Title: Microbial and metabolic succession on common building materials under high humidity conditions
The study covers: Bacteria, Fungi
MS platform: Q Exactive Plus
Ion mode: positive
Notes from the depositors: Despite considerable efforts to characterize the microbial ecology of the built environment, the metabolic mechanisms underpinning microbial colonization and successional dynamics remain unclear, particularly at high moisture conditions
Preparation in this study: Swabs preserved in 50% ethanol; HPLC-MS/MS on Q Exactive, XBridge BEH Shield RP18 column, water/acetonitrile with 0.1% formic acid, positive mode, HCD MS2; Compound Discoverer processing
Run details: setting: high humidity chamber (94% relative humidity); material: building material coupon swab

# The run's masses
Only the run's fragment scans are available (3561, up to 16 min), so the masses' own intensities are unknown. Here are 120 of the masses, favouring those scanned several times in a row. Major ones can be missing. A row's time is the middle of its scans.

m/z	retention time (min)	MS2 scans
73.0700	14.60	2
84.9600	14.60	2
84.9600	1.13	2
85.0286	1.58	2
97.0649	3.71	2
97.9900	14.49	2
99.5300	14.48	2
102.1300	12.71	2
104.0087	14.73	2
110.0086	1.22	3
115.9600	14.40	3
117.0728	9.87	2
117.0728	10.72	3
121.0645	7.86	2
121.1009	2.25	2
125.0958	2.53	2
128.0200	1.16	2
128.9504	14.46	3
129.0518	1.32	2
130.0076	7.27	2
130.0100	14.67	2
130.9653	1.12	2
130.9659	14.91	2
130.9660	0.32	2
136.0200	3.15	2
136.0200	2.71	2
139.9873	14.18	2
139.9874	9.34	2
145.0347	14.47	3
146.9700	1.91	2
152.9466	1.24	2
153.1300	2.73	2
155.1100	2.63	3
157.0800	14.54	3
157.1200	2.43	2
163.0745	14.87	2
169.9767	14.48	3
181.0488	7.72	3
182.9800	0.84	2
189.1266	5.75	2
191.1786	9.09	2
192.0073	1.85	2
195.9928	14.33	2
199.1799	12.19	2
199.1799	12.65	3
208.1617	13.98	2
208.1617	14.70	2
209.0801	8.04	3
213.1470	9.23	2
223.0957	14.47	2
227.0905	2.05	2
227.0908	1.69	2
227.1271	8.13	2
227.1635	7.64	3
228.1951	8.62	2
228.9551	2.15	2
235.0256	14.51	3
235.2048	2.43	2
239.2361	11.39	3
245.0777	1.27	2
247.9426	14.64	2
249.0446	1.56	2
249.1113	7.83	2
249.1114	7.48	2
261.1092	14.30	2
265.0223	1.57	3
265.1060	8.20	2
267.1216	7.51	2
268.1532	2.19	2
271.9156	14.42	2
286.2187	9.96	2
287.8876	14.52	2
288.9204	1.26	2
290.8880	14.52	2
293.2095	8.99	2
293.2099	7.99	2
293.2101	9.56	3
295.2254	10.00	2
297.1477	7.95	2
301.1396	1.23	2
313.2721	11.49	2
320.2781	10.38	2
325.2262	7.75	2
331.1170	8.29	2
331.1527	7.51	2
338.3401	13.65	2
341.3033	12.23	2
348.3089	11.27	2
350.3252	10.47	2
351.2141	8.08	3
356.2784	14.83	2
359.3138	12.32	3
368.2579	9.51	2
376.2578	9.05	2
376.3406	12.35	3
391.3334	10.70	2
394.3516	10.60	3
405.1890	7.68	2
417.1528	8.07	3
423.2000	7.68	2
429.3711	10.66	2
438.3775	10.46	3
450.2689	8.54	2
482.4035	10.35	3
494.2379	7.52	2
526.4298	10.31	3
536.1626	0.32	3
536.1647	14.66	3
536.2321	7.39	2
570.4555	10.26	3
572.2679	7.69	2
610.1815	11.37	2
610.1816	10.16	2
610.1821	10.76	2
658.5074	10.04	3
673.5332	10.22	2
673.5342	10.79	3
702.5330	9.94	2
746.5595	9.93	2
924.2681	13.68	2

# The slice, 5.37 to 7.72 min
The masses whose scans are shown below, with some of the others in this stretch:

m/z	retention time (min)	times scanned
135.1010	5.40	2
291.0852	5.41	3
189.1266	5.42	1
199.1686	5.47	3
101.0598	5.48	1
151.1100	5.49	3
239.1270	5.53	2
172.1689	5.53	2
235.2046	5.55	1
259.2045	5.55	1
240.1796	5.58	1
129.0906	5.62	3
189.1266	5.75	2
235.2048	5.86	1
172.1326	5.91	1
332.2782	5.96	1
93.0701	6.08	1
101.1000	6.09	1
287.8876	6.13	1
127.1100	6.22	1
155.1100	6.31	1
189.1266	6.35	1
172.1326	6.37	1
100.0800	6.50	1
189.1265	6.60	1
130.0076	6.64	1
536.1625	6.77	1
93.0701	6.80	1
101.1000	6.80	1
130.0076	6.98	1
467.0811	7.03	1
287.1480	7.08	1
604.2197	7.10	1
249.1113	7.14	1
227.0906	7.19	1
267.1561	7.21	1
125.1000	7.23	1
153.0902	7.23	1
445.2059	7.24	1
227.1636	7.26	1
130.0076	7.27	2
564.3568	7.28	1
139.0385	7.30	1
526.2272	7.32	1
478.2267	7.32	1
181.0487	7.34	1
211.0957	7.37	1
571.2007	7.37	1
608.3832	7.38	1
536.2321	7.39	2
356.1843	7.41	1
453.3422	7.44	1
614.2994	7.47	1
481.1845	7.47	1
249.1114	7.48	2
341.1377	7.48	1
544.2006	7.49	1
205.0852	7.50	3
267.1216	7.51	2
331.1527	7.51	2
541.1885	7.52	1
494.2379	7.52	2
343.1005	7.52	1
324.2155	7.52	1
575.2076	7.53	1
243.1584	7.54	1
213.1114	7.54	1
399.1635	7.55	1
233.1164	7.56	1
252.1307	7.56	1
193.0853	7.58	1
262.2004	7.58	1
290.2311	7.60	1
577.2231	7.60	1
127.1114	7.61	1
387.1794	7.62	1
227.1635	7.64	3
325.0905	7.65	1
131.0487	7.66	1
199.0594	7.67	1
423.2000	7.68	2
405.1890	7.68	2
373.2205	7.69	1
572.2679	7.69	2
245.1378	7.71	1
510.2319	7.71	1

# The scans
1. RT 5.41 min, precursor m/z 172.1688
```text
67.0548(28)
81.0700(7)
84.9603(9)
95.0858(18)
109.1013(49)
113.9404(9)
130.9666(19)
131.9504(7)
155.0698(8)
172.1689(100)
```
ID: Ion formula C10H22NO+; adduct and structure open.
Peak formulas, by exact mass: m/z 172.1689 C10H22NO+ (precursor); m/z 109.1013 C8H13+; m/z 95.0858 C7H11+; m/z 81.0700 C6H9+; m/z 67.0548 C5H7+

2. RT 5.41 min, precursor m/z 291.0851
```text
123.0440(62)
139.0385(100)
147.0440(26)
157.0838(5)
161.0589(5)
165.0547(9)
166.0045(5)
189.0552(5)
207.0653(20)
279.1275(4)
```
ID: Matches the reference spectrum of epicatechin. Formula C15H14O6, ion [M+H]+, structure Oc1cc(O)c2c(c1)OC(c1ccc(O)c(O)c1)C(O)C2. Could also be 3`,4,4`,5,7-Pentahydroxyflavan (Oc1cc(O)c2c(c1)OC(c1ccc(O)c(O)c1)CC2O).
Peak formulas, by exact mass: m/z 207.0653 C11H11O4+ (C4H4O2 lost); m/z 189.0552 C11H9O3+; m/z 165.0547 C9H9O3+; m/z 161.0589 C10H9O2+; m/z 147.0440 C9H7O2+; m/z 139.0385 C7H7O3+; m/z 123.0440 C7H7O2+

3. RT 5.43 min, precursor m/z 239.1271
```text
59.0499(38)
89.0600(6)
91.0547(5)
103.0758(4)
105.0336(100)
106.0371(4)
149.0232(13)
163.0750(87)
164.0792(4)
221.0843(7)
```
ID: C13H19O4+; most likely C13H18O4 as [M+H]+. No structure assigned.
Possible structures for C13H18O4 [M+H]+ (probability): 2-[2-(2-methoxyethoxy)ethoxy]-1-phenylethanone, COCCOCCOCC(=O)c1ccccc1 (0.14); 1-(2-hydroxypropoxy)propan-2-yl benzoate, CC(O)COCC(C)OC(=O)c1ccccc1 (0.09); something else (0.77)
Peak formulas, by exact mass: m/z 163.0750 C10H11O2+ (C3H8O2 lost); m/z 105.0336 C7H5O+; m/z 103.0758 C5H11O2+; m/z 91.0547 C7H7+; m/z 89.0600 C4H9O2+; m/z 59.0499 C3H7O+

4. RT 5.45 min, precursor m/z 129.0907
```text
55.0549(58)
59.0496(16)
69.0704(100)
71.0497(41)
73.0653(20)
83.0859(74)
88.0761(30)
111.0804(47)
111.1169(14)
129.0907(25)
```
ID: C7H13O2+; most likely C7H12O2 as [M+H]+. No structure assigned.
Peak formulas, by exact mass: m/z 129.0907 C7H13O2+ (precursor); m/z 111.0804 C7H11O+ (H2O lost); m/z 83.0859 C6H11+ (CH2O2 lost); m/z 73.0653 C4H9O+ (C3H4O lost); m/z 71.0497 C4H7O+ (C3H6O lost); m/z 69.0704 C5H9+ (C2H4O2 lost); m/z 59.0496 C3H7O+ (C4H6O lost); m/z 55.0549 C4H7+ (C3H6O2 lost)

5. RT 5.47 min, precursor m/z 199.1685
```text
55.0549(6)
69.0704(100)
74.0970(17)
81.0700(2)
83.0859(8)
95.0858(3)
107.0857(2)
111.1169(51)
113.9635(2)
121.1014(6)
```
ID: Ion formula C12H23O2+; adduct and structure open.
Peak formulas, by exact mass: m/z 121.1014 C9H13+; m/z 111.1169 C8H15+ (C4H8O2 lost); m/z 83.0859 C6H11+; m/z 69.0704 C5H9+; m/z 55.0549 C4H7+

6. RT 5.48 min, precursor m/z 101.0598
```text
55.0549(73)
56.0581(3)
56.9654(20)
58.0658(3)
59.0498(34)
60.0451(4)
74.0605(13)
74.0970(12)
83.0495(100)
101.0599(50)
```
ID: C5H9O2+; most likely C5H8O2 as [M+H]+. No structure assigned.
Possible structures for C5H8O2 [M+H]+ (probability): Acetylacetone, CC(=O)CC(C)=O (0.35); 4-Oxopentanal, CC(=O)CCC=O (0.10); Glutaraldehyde, O=CCCCC=O (0.09); something else (0.46)
Peak formulas, by exact mass: m/z 101.0599 C5H9O2+ (precursor); m/z 83.0495 C5H7O+ (H2O lost); m/z 59.0498 C3H7O+ (C2H2O lost); m/z 55.0549 C4H7+ (CH2O2 lost)

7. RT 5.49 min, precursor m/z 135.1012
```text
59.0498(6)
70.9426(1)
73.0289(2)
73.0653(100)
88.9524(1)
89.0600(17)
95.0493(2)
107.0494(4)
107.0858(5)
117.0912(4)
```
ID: Ion formula C6H15O3+; adduct and structure open.
Peak formulas, by exact mass: m/z 89.0600 C4H9O2+ (C2H6O lost); m/z 73.0653 C4H9O+ (C2H6O2 lost); m/z 59.0498 C3H7O+ (C3H8O2 lost)

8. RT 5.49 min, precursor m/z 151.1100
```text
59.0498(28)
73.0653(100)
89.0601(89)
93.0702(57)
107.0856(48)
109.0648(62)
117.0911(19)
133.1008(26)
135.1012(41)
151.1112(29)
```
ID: Ion formula C10H15O+; adduct and structure open.
Peak formulas, by exact mass: m/z 151.1112 C10H15O+ (precursor); m/z 133.1008 C10H13+ (H2O lost); m/z 109.0648 C7H9O+ (C3H6 lost); m/z 107.0856 C8H11+ (C2H4O lost); m/z 93.0702 C7H9+ (C3H6O lost); m/z 73.0653 C4H9O+ (C6H6 lost); m/z 59.0498 C3H7O+ (C7H8 lost)

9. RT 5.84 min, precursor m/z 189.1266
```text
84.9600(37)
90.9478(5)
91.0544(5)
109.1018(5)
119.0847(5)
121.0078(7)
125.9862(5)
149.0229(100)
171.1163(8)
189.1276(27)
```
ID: Tentative composition C13H17O+. This spectrum alone may not be enough to confirm it. Some main peaks are unassigned, so the spectrum may be mixed.

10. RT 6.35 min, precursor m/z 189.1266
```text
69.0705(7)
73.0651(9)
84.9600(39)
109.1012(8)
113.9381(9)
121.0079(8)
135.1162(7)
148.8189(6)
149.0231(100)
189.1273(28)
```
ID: Low-mass fragments fit 135.1162 C10H15+, 109.1012 C8H13+, 73.0651 C4H9O+, 69.0705 C5H9+. No formula scored well. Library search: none.

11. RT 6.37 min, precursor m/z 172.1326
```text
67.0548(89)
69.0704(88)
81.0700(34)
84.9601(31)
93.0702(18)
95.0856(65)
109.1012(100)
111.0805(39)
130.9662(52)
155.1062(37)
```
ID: Ion formula C9H18NO2+; adduct and structure open.
Peak formulas, by exact mass: m/z 155.1062 C9H15O2+ (NH3 lost); m/z 111.0805 C7H11O+ (C2H7NO lost); m/z 109.1012 C8H13+ (CH5NO2 lost); m/z 95.0856 C7H11+ (C2H7NO2 lost); m/z 93.0702 C7H9+; m/z 81.0700 C6H9+ (C3H9NO2 lost); m/z 69.0704 C5H9+; m/z 67.0548 C5H7+

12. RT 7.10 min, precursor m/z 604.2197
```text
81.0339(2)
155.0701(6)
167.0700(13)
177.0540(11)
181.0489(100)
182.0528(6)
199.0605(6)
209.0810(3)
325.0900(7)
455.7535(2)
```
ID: C26H38NO15+; most likely C26H34O15 as [M+NH4]+. No structure assigned.
Possible structures for C26H34O15 [M+NH4]+ (probability): COc1cc(C(=O)OCC2OC(OC(CO)C(O)c3cc(OC)c(O)c(OC)c3)C(O)C(O)C2O)cc(OC)c1O (0.45); COc1cc(C(=O)OCC2OC(Oc3c(OC)cc(C(O)C(O)CO)cc3OC)C(O)C(O)C2O)cc(OC)c1O (in silico) (0.10); something else (0.45)
Peak formulas, by exact mass: m/z 325.0900 C15H17O8+; m/z 199.0605 C9H11O5+; m/z 181.0489 C9H9O4+; m/z 177.0540 C10H9O3+; m/z 167.0700 C9H11O3+; m/z 155.0701 C8H11O3+

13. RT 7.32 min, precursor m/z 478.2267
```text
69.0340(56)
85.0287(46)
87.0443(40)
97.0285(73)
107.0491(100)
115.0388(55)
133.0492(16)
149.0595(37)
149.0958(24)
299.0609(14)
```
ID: Level 2: C21H32O11 | [M+NH4]+ | CC(CCc1ccc(O)cc1)OC1OC(COC2OCC(O)(CO)C2O)C(O)C(O)C1O Stereochemistry is not determined.
Peak formulas, by exact mass: m/z 149.0958 C10H13O+; m/z 149.0595 C9H9O2+; m/z 133.0492 C5H9O4+; m/z 115.0388 C5H7O3+; m/z 107.0491 C7H7O+; m/z 97.0285 C5H5O2+; m/z 87.0443 C4H7O2+; m/z 85.0287 C4H5O2+; m/z 69.0340 C4H5O+

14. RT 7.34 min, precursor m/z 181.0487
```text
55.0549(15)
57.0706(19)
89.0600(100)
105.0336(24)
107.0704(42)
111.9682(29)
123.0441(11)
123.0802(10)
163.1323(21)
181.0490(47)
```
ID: Tentative composition C9H9O4+.

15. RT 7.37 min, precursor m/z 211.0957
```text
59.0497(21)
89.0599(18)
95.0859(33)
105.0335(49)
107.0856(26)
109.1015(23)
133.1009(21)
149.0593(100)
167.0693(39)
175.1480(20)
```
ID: Ion formula C11H15O4+; adduct and structure open.
Peak formulas, by exact mass: m/z 167.0693 C9H11O3+ (C2H4O lost); m/z 149.0593 C9H9O2+ (C2H6O2 lost); m/z 133.1009 C10H13+ (CH2O4 lost); m/z 109.1015 C8H13+; m/z 107.0856 C8H11+; m/z 105.0335 C7H5O+; m/z 95.0859 C7H11+; m/z 89.0599 C4H9O2+; m/z 59.0497 C3H7O+

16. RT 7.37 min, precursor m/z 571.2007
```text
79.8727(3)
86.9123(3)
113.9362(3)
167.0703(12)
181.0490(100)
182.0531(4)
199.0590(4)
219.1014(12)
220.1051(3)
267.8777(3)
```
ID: Tentative composition C26H35O14+.
Peak formulas, by exact mass: m/z 219.1014 C13H15O3+; m/z 181.0490 C9H9O4+; m/z 167.0703 C9H11O3+

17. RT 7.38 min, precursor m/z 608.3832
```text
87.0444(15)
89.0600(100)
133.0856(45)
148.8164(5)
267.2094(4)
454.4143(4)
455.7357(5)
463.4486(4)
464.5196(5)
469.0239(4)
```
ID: [M+NH4]+ of C26H54O14: HO-PEG13-OH, OCCOCCOCCOCCOCCOCCOCCOCCOCCOCCOCCOCCOCCO. Class: Organooxygen compounds.
Possible structures for C26H54O14 [M+NH4]+ (probability): HO-PEG13-OH, OCCOCCOCCOCCOCCOCCOCCOCCOCCOCCOCCOCCOCCO (0.94); something else (0.06)
Peak formulas, by exact mass: m/z 267.2094 C20H27+; m/z 133.0856 C6H13O3+ from *CCOCCOCCO; m/z 89.0600 C4H9O2+ from *CCOCCO; m/z 87.0444 C4H7O2+

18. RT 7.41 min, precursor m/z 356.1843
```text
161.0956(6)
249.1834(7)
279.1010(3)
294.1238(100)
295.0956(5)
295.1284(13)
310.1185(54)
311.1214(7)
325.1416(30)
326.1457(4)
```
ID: Level 2: Glaucine | C21H25NO4 | [M+H]+ | COc1cc2c(cc1OC)-c1c(OC)c(OC)cc3c1C(C2)N(C)CC3.
Peak formulas, by exact mass: m/z 325.1416 C20H21O4+ (CH5N lost); m/z 310.1185 C19H18O4+•; m/z 294.1238 C19H18O3+•; m/z 279.1010 C18H15O3+

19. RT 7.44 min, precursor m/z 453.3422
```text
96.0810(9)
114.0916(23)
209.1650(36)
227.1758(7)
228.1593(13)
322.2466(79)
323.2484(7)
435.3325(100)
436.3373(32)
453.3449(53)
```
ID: Ion formula C24H45N4O4+; adduct and structure open.
Peak formulas, by exact mass: m/z 453.3449 C24H45N4O4+ (precursor); m/z 435.3325 C24H43N4O3+ (H2O lost); m/z 228.1593 C12H22NO3+; m/z 227.1758 C12H23N2O2+; m/z 209.1650 C12H21N2O+; m/z 114.0916 C6H12NO+; m/z 96.0810 C6H10N+

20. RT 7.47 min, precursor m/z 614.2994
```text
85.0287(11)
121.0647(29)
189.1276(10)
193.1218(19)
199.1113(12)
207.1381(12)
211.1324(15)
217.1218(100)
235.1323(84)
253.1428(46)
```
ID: C26H48NO15+; most likely C26H44O15 as [M+NH4]+. No structure assigned.
Peak formulas, by exact mass: m/z 253.1428 C14H21O4+; m/z 235.1323 C14H19O3+; m/z 217.1218 C14H17O2+; m/z 211.1324 C12H19O3+; m/z 207.1381 C13H19O2+; m/z 199.1113 C14H15O+; m/z 193.1218 C12H17O2+; m/z 189.1276 C13H17O+; m/z 121.0647 C8H9O+; m/z 85.0287 C4H5O2+

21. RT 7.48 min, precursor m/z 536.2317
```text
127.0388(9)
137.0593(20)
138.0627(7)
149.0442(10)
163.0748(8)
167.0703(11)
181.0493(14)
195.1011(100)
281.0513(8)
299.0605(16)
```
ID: C23H38NO13+; most likely C23H34O13 as [M+NH4]+. No structure assigned.
Peak formulas, by exact mass: m/z 299.0605 C9H15O11+; m/z 281.0513 C9H13O10+; m/z 195.1011 C11H15O3+; m/z 181.0493 C9H9O4+; m/z 167.0703 C9H11O3+; m/z 163.0748 C10H11O2+; m/z 149.0442 C5H9O5+; m/z 137.0593 C8H9O2+; m/z 127.0388 C6H7O3+

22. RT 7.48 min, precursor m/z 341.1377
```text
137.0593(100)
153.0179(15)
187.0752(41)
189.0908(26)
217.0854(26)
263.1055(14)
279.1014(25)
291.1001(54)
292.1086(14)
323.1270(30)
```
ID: Ion formula C20H21O5+; adduct and structure open.
Peak formulas, by exact mass: m/z 323.1270 C20H19O4+ (H2O lost); m/z 292.1086 C19H16O3+•; m/z 291.1001 C19H15O3+; m/z 279.1014 C18H15O3+ (C2H6O2 lost); m/z 263.1055 C18H15O2+ (C2H6O3 lost); m/z 217.0854 C13H13O3+; m/z 189.0908 C12H13O2+; m/z 187.0752 C12H11O2+; m/z 153.0179 C7H5O4+; m/z 137.0593 C8H9O2+

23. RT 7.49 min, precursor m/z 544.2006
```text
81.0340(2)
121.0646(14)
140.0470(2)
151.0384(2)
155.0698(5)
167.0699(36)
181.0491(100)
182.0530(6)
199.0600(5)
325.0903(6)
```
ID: C24H34NO13+; most likely C24H30O13 as [M+NH4]+. No structure assigned.
Possible structures for C24H30O13 [M+NH4]+ (probability): COc1cc(C(=O)OCC2OC(Oc3c(OC)cc(CO)cc3OC)C(O)C(O)C2O)cc(OC)c1O (in silico) (0.18); COc1cc(COC2OC(COC(=O)c3cc(OC)c(O)c(OC)c3)C(O)C(O)C2O)cc(OC)c1O (in silico) (0.03); something else (0.79)
Peak formulas, by exact mass: m/z 325.0903 C15H17O8+; m/z 199.0600 C9H11O5+; m/z 181.0491 C9H9O4+; m/z 167.0699 C9H11O3+; m/z 155.0698 C8H11O3+; m/z 121.0646 C8H9O+

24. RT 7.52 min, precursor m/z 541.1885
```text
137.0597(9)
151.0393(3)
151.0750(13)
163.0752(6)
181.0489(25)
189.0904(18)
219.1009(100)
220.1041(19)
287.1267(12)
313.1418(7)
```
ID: C23H34NaO13+; most likely C23H34O13 as [M+Na]+. No structure assigned. This ion alone may not settle the call.
Peak formulas, by exact mass: m/z 313.1418 C17H22NaO4+; m/z 219.1009 C13H15O3+; m/z 189.0904 C12H13O2+; m/z 181.0489 C9H9O4+; m/z 163.0752 C10H11O2+; m/z 151.0750 C9H11O2+; m/z 137.0597 C8H9O2+

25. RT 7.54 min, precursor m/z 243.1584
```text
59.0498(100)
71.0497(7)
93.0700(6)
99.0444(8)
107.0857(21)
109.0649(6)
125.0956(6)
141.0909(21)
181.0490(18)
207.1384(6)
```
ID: Ion formula C13H23O4+; adduct and structure open.
Peak formulas, by exact mass: m/z 207.1384 C13H19O2+ (2 H2O lost); m/z 141.0909 C8H13O2+; m/z 125.0956 C8H13O+; m/z 109.0649 C7H9O+; m/z 107.0857 C8H11+; m/z 99.0444 C5H7O2+; m/z 93.0700 C7H9+; m/z 71.0497 C4H7O+; m/z 59.0498 C3H7O+

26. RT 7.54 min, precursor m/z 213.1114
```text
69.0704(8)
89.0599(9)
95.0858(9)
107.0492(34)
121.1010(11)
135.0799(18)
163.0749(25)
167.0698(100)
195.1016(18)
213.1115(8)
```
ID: Ion formula C11H17O4+; adduct and structure open.
Peak formulas, by exact mass: m/z 213.1115 C11H17O4+ (precursor); m/z 195.1016 C11H15O3+ (H2O lost); m/z 167.0698 C9H11O3+ (C2H6O lost); m/z 163.0749 C10H11O2+; m/z 135.0799 C9H11O+ (C2H6O3 lost); m/z 121.1010 C9H13+ (C2H4O4 lost); m/z 107.0492 C7H7O+; m/z 95.0858 C7H11+; m/z 89.0599 C4H9O2+; m/z 69.0704 C5H9+

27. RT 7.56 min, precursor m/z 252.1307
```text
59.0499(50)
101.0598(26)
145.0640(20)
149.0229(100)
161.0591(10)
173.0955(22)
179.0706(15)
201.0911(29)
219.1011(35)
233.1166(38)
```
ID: Low-mass fragments fit 101.0598 C5H9O2+, 59.0499 C3H7O+. No formula scored well. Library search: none.

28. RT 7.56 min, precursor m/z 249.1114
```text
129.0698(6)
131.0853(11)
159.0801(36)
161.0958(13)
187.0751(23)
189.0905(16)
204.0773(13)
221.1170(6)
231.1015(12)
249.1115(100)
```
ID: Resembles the [M+H-H2O]+ spectrum of 1-[3-hydroxy-2-(2-hydroxypropan-2-yl)-2,3-dihydro-1-benzofuran-5-yl]ethanone (CC(=O)c1ccc2c(c1)C(O)C(C(C)(C)O)O2, m/z 219.1016); the precursor differs by +CH2O. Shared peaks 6, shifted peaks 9. Ion formula C14H17O4+. The formula is firmer than the structure.
Peak formulas, by exact mass: m/z 249.1115 C14H17O4+ (precursor); m/z 231.1015 C14H15O3+ (H2O lost); m/z 204.0773 C12H12O3+•; m/z 189.0905 C12H13O2+ (C2H4O2 lost); m/z 187.0751 C12H11O2+ (C2H6O2 lost); m/z 161.0958 C11H13O+ (C3H4O3 lost); m/z 159.0801 C11H11O+ (C3H6O3 lost); m/z 131.0853 C10H11+; m/z 129.0698 C10H9+

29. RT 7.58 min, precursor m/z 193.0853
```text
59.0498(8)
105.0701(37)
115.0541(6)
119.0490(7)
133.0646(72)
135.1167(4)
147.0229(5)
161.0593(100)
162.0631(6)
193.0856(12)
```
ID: Ion formula C11H13O3+; adduct and structure open. Class: Phenols.
Peak formulas, by exact mass: m/z 193.0856 C11H13O3+ (precursor); m/z 161.0593 C10H9O2+ (CH4O lost); m/z 133.0646 C9H9O+ (C2H4O2 lost); m/z 119.0490 C8H7O+ (C3H6O2 lost); m/z 115.0541 C9H7+ (C2H6O3 lost); m/z 105.0701 C8H9+ (C3H4O3 lost); m/z 59.0498 C3H7O+

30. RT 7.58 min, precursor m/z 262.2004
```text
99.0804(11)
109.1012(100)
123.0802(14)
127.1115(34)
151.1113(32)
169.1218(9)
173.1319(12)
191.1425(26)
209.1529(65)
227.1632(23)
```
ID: C13H28NO4+; most likely C13H24O4 as [M+NH4]+. No structure assigned.
Possible structures for C13H24O4 [M+NH4]+ (probability): CC(=O)CCC(O)C1(C)CCC(C(C)(C)O)O1 (0.11); something else (0.89)
Peak formulas, by exact mass: m/z 227.1632 C13H23O3+ (H2O + NH3 lost); m/z 209.1529 C13H21O2+ (2 H2O + NH3 lost); m/z 191.1425 C13H19O+; m/z 173.1319 C13H17+; m/z 169.1218 C10H17O2+; m/z 151.1113 C10H15O+; m/z 127.1115 C8H15O+; m/z 123.0802 C8H11O+; m/z 109.1012 C8H13+; m/z 99.0804 C6H11O+

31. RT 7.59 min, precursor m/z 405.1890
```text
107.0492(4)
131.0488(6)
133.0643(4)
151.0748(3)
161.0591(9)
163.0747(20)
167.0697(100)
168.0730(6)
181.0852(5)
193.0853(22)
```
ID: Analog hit: Hexahydrocurcumin | COc1cc(CCC(=O)CC(O)CCc2ccc(O)c(OC)c2)ccc1O | [M+H]+ | delta +30.0106 | +CH2O. 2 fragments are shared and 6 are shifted. That gives C22H28O7 ([M+H]+). The scaffold is a hypothesis.
Peak formulas, by exact mass: m/z 193.0853 C11H13O3+; m/z 167.0697 C9H11O3+; m/z 163.0747 C10H11O2+; m/z 161.0591 C10H9O2+; m/z 131.0488 C9H7O+

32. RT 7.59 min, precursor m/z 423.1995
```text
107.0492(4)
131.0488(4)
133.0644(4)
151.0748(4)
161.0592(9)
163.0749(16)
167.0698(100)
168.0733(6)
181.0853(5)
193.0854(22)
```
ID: [M+H]+ of C22H30O8; best candidate, uncertain: 5,5'-Dimethoxysecoisolariciresinol, COc1cc(CC(CO)C(CO)Cc2cc(OC)c(O)c(OC)c2)cc(OC)c1O.
Possible structures for C22H30O8 [M+H]+ (probability): 5,5'-Dimethoxysecoisolariciresinol, COc1cc(CC(CO)C(CO)Cc2cc(OC)c(O)c(OC)c2)cc(OC)c1O (0.56); COc1cc(CC(O)C(O)CC(O)CCc2cc(OC)c(O)c(OC)c2)ccc1O (0.04); something else (0.40)
Peak formulas, by exact mass: m/z 193.0854 C11H13O3+; m/z 181.0853 C10H13O3+; m/z 167.0698 C9H11O3+; m/z 163.0749 C10H11O2+; m/z 161.0592 C10H9O2+; m/z 131.0488 C9H7O+; m/z 107.0492 C7H7O+

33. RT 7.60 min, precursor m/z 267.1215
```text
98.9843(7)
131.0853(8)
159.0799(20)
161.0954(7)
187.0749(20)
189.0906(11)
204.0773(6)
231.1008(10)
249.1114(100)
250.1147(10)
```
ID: C14H19O5+; most likely C14H18O5 as [M+H]+. No structure assigned.
Peak formulas, by exact mass: m/z 249.1114 C14H17O4+ (H2O lost); m/z 231.1008 C14H15O3+ (2 H2O lost); m/z 189.0906 C12H13O2+ (C2H6O3 lost); m/z 187.0749 C12H11O2+; m/z 161.0954 C11H13O+; m/z 159.0799 C11H11O+; m/z 131.0853 C10H11+

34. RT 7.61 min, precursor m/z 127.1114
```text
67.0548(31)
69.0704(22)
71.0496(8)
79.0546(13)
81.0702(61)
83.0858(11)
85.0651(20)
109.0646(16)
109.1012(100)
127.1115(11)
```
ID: Ion formula C8H15O+; adduct and structure open.
Peak formulas, by exact mass: m/z 127.1115 C8H15O+ (precursor); m/z 109.1012 C8H13+ (H2O lost); m/z 85.0651 C5H9O+ (C3H6 lost); m/z 83.0858 C6H11+ (C2H4O lost); m/z 81.0702 C6H9+ (C2H6O lost); m/z 79.0546 C6H7+; m/z 71.0496 C4H7O+ (C4H8 lost); m/z 69.0704 C5H9+ (C3H6O lost); m/z 67.0548 C5H7+ (C3H8O lost)

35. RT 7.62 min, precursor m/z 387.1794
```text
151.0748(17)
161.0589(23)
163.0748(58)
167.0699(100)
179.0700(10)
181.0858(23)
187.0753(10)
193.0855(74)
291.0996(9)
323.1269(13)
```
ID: Comes out with scan 32, and the two masses fit one molecule, C22H30O8, as [M+H]+ there and [M+H-2H2O]+ here. That would make the ion C22H27O6+.
Possible structures for C22H28O7 [M+H-H2O]+ (probability): COCC=Cc1ccc(OC(CO)Cc2cc(OC)c(O)c(OC)c2)c(OC)c1 (in silico) (0.12); COCC=Cc1ccc(OC(COC)C(O)c2ccc(O)c(OC)c2)c(OC)c1 (0.08); something else (0.80)
Peak formulas, by exact mass: m/z 323.1269 C20H19O4+; m/z 193.0855 C11H13O3+; m/z 187.0753 C12H11O2+; m/z 181.0858 C10H13O3+; m/z 179.0700 C10H11O3+; m/z 167.0699 C9H11O3+; m/z 163.0748 C10H11O2+; m/z 161.0589 C10H9O2+; m/z 151.0748 C9H11O2+

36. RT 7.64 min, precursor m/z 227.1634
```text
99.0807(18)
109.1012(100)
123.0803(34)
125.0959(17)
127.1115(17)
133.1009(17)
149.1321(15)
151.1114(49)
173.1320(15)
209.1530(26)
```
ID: Appears at about the same time as scan 30, and the two masses fit one molecule, C13H24O4, as [M+NH4]+ there and [M+H-H2O]+ here. So this ion is probably C13H23O3+.
Peak formulas, by exact mass: m/z 209.1530 C13H21O2+ (H2O lost); m/z 173.1320 C13H17+ (3 H2O lost); m/z 151.1114 C10H15O+ (C3H8O2 lost); m/z 149.1321 C11H17+ (C2H6O3 lost); m/z 133.1009 C10H13+; m/z 127.1115 C8H15O+; m/z 125.0959 C8H13O+; m/z 123.0803 C8H11O+; m/z 109.1012 C8H13+; m/z 99.0807 C6H11O+

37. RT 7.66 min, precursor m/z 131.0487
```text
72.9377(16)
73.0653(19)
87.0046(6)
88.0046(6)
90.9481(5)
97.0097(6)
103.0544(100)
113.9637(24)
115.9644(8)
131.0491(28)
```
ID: Ion formula C9H7O+; adduct and structure open.
Peak formulas, by exact mass: m/z 131.0491 C9H7O+ (precursor); m/z 103.0544 C8H7+ (CO lost)

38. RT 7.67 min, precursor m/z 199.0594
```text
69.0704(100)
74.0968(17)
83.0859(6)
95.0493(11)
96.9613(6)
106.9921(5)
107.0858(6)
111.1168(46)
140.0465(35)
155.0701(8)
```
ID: C9H11O5+; most likely C9H10O5 as [M+H]+. No structure assigned.
Possible structures for C9H10O5 [M+H]+ (probability): Syringic acid, COc1cc(C(=O)O)cc(OC)c1O (0.13); 3-Hydroxy-4,5-dimethoxybenzoic acid, COc1cc(C(=O)O)cc(O)c1OC (0.07); something else (0.80)
Peak formulas, by exact mass: m/z 155.0701 C8H11O3+ (CO2 lost); m/z 140.0465 C7H8O3+•; m/z 95.0493 C6H7O+; m/z 83.0859 C6H11+; m/z 69.0704 C5H9+

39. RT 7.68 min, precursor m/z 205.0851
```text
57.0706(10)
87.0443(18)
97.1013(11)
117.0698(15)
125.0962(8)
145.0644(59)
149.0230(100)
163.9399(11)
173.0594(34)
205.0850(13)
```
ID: Ion formula C12H13O3+; adduct and structure open.
Peak formulas, by exact mass: m/z 205.0850 C12H13O3+ (precursor); m/z 173.0594 C11H9O2+ (CH4O lost); m/z 149.0230 C8H5O3+ (C4H8 lost); m/z 145.0644 C10H9O+ (C2H4O2 lost); m/z 117.0698 C9H9+ (C3H4O3 lost); m/z 87.0443 C4H7O2+; m/z 57.0706 C4H9+

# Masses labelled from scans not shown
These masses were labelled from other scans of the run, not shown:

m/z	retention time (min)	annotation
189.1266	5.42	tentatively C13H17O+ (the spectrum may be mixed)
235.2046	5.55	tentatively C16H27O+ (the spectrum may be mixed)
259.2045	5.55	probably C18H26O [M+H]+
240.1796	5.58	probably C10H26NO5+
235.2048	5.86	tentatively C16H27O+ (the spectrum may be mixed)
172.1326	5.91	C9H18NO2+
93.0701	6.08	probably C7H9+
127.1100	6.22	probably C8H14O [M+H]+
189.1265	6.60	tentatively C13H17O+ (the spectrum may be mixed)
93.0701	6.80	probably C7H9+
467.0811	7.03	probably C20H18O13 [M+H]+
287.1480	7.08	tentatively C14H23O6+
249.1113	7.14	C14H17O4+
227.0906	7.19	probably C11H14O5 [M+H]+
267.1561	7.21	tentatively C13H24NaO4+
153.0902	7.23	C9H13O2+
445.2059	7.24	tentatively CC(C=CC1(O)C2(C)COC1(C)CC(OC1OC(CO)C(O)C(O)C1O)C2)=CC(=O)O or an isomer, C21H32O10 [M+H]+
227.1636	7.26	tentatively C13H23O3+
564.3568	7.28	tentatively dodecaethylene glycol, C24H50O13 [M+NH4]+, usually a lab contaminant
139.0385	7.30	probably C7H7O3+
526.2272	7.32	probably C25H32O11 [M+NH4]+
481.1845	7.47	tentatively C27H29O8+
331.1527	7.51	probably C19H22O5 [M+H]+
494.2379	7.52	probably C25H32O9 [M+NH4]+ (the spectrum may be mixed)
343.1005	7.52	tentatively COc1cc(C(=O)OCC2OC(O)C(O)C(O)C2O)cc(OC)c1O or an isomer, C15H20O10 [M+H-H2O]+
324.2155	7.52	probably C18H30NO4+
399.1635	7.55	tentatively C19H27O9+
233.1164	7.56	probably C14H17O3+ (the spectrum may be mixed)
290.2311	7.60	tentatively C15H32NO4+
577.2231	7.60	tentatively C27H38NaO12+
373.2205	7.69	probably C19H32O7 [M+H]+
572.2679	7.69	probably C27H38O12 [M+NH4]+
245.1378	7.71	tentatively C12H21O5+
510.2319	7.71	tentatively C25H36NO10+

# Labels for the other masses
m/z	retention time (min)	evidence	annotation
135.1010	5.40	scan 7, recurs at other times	C6H15O3+ (perhaps background, or a peak's tail)
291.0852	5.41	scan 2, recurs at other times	putatively epicatechin or an isomer, C15H14O6 [M+H]+ (perhaps background, or a peak's tail)
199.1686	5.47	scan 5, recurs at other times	C12H23O2+ (perhaps background, or a peak's tail)
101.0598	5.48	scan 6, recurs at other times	probably C5H8O2 [M+H]+ (perhaps background, or a peak's tail)
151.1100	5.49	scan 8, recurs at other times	C10H15O+ (perhaps background, or a peak's tail)
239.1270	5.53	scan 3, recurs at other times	probably C13H18O4 [M+H]+ (perhaps background, or a peak's tail)
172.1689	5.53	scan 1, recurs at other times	C10H22NO+ (perhaps background, or a peak's tail)
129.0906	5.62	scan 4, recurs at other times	probably C7H12O2 [M+H]+ (perhaps background, or a peak's tail)
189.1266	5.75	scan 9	tentatively C13H17O+ (the spectrum may be mixed)
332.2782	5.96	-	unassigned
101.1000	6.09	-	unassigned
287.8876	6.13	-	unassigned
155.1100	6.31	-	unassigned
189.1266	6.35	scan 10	unassigned
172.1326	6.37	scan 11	C9H18NO2+
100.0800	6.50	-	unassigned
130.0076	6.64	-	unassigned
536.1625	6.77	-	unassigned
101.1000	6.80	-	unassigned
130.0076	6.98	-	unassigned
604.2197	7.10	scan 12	probably C26H34O15 [M+NH4]+
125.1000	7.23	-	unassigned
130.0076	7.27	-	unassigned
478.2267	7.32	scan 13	putatively CC(CCc1ccc(O)cc1)OC1OC(COC2OCC(O)(CO)C2O)C(O)C(O)C1O or an isomer, C21H32O11 [M+NH4]+
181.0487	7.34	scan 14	tentatively C9H9O4+
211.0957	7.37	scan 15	C11H15O4+
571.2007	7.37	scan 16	tentatively C26H35O14+
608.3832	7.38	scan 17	HO-PEG13-OH, C26H54O14 [M+NH4]+, usually a lab contaminant
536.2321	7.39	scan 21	probably C23H34O13 [M+NH4]+
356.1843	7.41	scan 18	putatively Glaucine, C21H25NO4 [M+H]+
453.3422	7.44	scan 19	C24H45N4O4+
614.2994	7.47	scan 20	probably C26H44O15 [M+NH4]+
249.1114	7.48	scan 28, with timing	probably [M+H-H2O]+ of the molecule that gives 267.1216 (C14H18O5)
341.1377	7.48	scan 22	C20H21O5+
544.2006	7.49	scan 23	probably C24H30O13 [M+NH4]+
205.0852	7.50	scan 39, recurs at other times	C12H13O3+ (perhaps background, or a peak's tail)
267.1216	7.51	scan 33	probably C14H18O5 [M+H]+
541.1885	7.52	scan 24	probably C23H34O13 [M+Na]+
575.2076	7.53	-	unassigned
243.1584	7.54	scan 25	C13H23O4+
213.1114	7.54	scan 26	C11H17O4+
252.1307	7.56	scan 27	unassigned
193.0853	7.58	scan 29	C11H13O3+
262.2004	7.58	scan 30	probably C13H24O4 [M+NH4]+
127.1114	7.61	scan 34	C8H15O+
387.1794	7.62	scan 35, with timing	probably [M+H-2H2O]+ of the molecule that gives 423.2000 (tentatively 5,5'-Dimethoxysecoisolariciresinol)
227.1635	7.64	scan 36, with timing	probably [M+H-H2O]+ of the molecule that gives 262.2004 (C13H24O4)
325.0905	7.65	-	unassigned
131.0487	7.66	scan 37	C9H7O+
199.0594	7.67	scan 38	probably C9H10O5 [M+H]+
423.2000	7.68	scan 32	tentatively 5,5'-Dimethoxysecoisolariciresinol, C22H30O8 [M+H]+
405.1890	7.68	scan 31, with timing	probably [M+H-H2O]+ of the molecule that gives 423.2000 (tentatively 5,5'-Dimethoxysecoisolariciresinol)

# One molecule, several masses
- At 7.51 min, 2 masses probably come from one molecule, C14H18O5: 267.1216 [M+H]+ and 249.1114 [M+H-H2O]+.
- At 7.58 min, 2 masses probably come from one molecule, C13H24O4: 262.2004 [M+NH4]+ and 227.1635 [M+H-H2O]+.
- At 7.68 min, 3 masses probably come from one molecule, tentatively 5,5'-Dimethoxysecoisolariciresinol (C22H30O8): 423.2000 [M+H]+, 405.1890 [M+H-H2O]+ and 387.1794 [M+H-2H2O]+.